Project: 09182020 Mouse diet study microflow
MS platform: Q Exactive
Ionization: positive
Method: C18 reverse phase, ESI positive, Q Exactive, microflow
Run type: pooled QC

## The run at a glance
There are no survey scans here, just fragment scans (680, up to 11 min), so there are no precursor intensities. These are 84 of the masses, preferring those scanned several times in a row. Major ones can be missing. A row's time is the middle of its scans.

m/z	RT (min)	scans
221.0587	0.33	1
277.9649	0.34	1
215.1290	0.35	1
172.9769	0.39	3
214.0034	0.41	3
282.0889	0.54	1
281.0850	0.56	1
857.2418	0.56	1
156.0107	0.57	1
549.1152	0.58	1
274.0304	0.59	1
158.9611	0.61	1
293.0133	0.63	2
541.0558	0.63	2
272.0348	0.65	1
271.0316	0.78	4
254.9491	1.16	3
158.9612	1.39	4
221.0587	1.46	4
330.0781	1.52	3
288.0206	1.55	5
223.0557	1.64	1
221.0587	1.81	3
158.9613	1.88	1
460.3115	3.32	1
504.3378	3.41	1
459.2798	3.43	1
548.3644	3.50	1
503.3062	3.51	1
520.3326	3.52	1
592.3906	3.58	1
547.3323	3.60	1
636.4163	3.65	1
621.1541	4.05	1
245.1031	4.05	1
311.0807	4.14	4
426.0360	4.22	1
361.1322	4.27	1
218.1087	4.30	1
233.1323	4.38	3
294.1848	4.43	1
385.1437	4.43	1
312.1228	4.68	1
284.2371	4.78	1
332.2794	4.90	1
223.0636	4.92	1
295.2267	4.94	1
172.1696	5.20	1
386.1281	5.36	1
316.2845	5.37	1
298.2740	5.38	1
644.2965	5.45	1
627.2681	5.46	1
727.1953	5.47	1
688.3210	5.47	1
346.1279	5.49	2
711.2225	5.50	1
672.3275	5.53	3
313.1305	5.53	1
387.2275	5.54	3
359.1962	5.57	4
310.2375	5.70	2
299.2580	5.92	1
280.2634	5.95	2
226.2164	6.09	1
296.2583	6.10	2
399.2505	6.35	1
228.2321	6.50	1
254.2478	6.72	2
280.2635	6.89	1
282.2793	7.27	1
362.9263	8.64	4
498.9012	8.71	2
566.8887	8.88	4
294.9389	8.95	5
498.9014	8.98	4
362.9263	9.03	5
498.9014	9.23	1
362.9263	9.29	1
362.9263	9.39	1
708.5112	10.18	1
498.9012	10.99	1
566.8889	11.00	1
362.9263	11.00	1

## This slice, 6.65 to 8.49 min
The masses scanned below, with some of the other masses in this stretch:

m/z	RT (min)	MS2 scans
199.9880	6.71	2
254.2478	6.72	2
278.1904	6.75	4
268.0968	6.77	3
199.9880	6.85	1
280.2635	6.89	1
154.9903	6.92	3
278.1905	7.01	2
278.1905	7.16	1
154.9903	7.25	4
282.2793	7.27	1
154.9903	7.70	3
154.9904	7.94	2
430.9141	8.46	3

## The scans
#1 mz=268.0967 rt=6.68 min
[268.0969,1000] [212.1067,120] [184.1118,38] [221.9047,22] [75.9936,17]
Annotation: Ion formula probably C16H14NO3+. Confidence 0.86. Likely class: Coumarins and derivatives.
Fragment ions: m/z 268.0969 C16H14NO3+ precursor | m/z 212.1067 C14H14NO+ | m/z 184.1118 C13H14N+

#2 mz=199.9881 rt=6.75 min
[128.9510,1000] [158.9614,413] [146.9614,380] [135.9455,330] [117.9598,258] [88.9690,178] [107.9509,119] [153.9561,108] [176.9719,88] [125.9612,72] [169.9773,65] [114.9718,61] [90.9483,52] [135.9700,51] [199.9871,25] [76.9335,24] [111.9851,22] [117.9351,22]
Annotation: Likely inorganic or metal-containing ion. Confidence 0.80.

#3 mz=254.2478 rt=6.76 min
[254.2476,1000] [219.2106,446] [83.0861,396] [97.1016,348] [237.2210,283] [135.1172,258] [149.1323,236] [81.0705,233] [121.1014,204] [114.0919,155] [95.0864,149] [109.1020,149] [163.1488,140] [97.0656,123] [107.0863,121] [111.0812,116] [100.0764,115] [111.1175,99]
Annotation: Likely formula C16H31NO ([M+H]+, ion C16H32NO+). Confidence 0.73. Likely class: Fatty Acyls.
Fragment ions: m/z 254.2476 C16H32NO+ precursor | m/z 237.2210 C16H29O+ | m/z 219.2106 C16H27+ | m/z 135.1172 C10H15+ | m/z 121.1014 C9H13+ | m/z 114.0919 C6H12NO+ | m/z 111.1175 C8H15+ | m/z 111.0812 C7H11O+ | m/z 109.1020 C8H13+ | m/z 107.0863 C8H11+ | m/z 100.0764 C5H10NO+ | m/z 97.1016 C7H13+ | m/z 97.0656 C6H9O+ | m/z 95.0864 C7H11+ | m/z 83.0861 C6H11+ | m/z 81.0705 C6H9+

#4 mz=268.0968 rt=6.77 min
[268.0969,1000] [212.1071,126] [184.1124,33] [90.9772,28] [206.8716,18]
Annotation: Composition C16H14NO3+; not identified further. Confidence 0.92.
Fragment ions: m/z 268.0969 C16H14NO3+ precursor | m/z 212.1071 C14H14NO+ | m/z 184.1124 C13H14N+

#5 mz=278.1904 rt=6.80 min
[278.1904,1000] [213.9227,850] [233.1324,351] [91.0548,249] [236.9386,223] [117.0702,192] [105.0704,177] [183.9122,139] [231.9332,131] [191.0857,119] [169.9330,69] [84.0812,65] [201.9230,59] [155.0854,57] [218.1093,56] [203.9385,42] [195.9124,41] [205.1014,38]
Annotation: Composition C20H24N+; not identified further.

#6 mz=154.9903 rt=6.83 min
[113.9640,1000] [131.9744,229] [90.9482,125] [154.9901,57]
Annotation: Likely inorganic or metal-containing ion. Confidence 0.80.

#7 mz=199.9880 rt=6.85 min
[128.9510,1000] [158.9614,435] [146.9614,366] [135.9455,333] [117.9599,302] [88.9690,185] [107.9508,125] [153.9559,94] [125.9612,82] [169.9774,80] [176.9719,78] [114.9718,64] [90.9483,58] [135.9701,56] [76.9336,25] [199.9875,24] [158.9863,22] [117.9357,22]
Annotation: Likely inorganic or metal-containing ion. Confidence 0.80.

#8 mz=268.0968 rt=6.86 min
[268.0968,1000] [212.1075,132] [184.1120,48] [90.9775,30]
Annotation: Composition C16H14NO3+; not identified further. Confidence 0.92.
Fragment ions: m/z 268.0968 C16H14NO3+ precursor | m/z 212.1075 C14H14NO+ | m/z 184.1120 C13H14N+

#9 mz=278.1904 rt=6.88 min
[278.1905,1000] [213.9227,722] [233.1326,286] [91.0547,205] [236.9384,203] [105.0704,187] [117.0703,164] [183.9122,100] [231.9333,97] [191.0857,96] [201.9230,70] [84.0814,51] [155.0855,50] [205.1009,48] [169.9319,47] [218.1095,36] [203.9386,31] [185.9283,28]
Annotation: Composition C20H24N+; not identified further.

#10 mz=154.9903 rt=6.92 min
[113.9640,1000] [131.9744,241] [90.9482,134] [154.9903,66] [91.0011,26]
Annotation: Likely inorganic or metal-containing ion. Confidence 0.65.

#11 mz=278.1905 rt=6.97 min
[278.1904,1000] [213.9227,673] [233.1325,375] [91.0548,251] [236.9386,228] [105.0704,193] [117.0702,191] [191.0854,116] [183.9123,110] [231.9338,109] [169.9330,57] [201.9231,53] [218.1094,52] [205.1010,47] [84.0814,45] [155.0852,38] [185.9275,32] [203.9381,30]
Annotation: Composition C20H24N+; not identified further. Confidence 1.00. Likely class: Dibenzocycloheptenes.
Fragment ions: m/z 278.1904 C20H24N+ precursor | m/z 233.1325 C18H17+ | m/z 205.1010 C16H13+ | m/z 191.0854 C15H11+ | m/z 155.0852 C12H11+ | m/z 117.0702 C9H9+ | m/z 105.0704 C8H9+ | m/z 91.0548 C7H7+ | m/z 84.0814 C5H10N+

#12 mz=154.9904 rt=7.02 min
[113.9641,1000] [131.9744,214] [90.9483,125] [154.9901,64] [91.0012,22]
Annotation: Likely inorganic or metal-containing ion. Confidence 0.65.

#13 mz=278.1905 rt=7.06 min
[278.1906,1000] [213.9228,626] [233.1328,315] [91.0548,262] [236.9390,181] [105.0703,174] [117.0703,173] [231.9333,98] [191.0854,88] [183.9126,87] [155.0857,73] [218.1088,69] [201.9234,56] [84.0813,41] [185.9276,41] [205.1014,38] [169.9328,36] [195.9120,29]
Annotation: Composition C20H24N+; not identified further. Confidence 1.00. Likely class: Dibenzocycloheptenes.
Fragment ions: m/z 278.1906 C20H24N+ precursor | m/z 233.1328 C18H17+ | m/z 218.1088 C17H14+• | m/z 205.1014 C16H13+ | m/z 191.0854 C15H11+ | m/z 155.0857 C12H11+ | m/z 117.0703 C9H9+ | m/z 105.0703 C8H9+ | m/z 91.0548 C7H7+ | m/z 84.0813 C5H10N+

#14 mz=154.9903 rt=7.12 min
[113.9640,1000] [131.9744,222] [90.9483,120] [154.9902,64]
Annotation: Likely inorganic or metal-containing ion. Confidence 0.65.

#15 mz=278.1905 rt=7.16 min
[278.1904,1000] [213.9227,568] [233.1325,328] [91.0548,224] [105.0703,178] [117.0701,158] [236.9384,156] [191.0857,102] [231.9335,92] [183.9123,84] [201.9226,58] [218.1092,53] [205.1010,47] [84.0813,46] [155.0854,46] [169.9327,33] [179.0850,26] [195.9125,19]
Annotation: Composition C20H24N+; not identified further. Confidence 1.00. Likely class: Dibenzocycloheptenes.
Fragment ions: m/z 278.1904 C20H24N+ precursor | m/z 233.1325 C18H17+ | m/z 205.1010 C16H13+ | m/z 191.0857 C15H11+ | m/z 179.0850 C14H11+ | m/z 155.0854 C12H11+ | m/z 117.0701 C9H9+ | m/z 105.0703 C8H9+ | m/z 91.0548 C7H7+ | m/z 84.0813 C5H10N+

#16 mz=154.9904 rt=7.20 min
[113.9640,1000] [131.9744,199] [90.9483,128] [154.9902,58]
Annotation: Likely iron adduct ion: FeC4H7N2O+. Confidence 0.86.

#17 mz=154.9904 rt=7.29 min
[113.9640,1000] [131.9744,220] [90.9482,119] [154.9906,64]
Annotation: Likely inorganic or metal-containing ion. Confidence 0.80.

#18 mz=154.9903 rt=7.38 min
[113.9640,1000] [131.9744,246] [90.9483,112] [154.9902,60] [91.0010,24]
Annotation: Likely inorganic or metal-containing ion. Confidence 0.80.

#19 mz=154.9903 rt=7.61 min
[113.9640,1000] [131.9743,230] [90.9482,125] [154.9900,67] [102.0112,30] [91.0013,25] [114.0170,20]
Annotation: Likely inorganic or metal-containing ion. Confidence 0.80.

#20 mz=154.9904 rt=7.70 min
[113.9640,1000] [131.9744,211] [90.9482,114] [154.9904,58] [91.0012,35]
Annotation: Likely iron adduct ion: FeC4H7N2O+. Confidence 0.86.

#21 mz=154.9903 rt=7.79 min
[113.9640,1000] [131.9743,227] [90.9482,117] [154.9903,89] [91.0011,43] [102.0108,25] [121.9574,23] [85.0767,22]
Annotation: Likely inorganic or metal-containing ion. Confidence 0.80.

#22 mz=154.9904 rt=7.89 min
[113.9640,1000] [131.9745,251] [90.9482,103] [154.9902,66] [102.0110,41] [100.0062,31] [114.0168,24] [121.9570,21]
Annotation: Likely iron adduct ion: FeC4H7N2O+. Confidence 0.86.

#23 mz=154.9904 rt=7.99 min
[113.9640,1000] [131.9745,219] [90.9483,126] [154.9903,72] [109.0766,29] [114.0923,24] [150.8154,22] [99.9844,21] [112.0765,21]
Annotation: Likely iron adduct ion: FeC4H7N2O+. Confidence 0.86.

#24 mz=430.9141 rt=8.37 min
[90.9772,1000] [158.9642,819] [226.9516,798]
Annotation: Likely salt cluster ion. Confidence 0.84.

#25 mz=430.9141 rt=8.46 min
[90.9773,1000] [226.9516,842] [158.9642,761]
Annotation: Likely salt cluster ion. Confidence 0.84.

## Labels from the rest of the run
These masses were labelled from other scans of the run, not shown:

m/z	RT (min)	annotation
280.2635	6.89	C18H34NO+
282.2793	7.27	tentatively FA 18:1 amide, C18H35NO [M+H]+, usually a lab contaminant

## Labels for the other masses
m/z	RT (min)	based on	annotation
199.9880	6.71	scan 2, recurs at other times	probably an inorganic or metal-containing ion (perhaps background, or a peak's tail)
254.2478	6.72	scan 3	probably C16H31NO [M+H]+
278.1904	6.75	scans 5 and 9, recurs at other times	probably C20H24N+ (perhaps background, or a peak's tail)
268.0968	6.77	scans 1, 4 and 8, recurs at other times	tentatively C16H14NO3+ (perhaps background, or a peak's tail)
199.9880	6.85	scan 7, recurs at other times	probably an inorganic or metal-containing ion (perhaps background, or a peak's tail)
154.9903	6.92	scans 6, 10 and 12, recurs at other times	probably an inorganic or metal-containing ion (perhaps background, or a peak's tail)
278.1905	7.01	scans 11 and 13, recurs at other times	C20H24N+ (perhaps background, or a peak's tail)
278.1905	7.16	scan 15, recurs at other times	C20H24N+ (perhaps background, or a peak's tail)
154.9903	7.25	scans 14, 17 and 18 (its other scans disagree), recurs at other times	probably an inorganic or metal-containing ion (perhaps background, or a peak's tail)
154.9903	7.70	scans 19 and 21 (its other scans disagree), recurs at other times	probably an inorganic or metal-containing ion (perhaps background, or a peak's tail)
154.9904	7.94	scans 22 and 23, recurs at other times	probably an iron adduct ion (perhaps background, or a peak's tail)
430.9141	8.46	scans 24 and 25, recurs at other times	probably a salt cluster ion (perhaps background, or a peak's tail)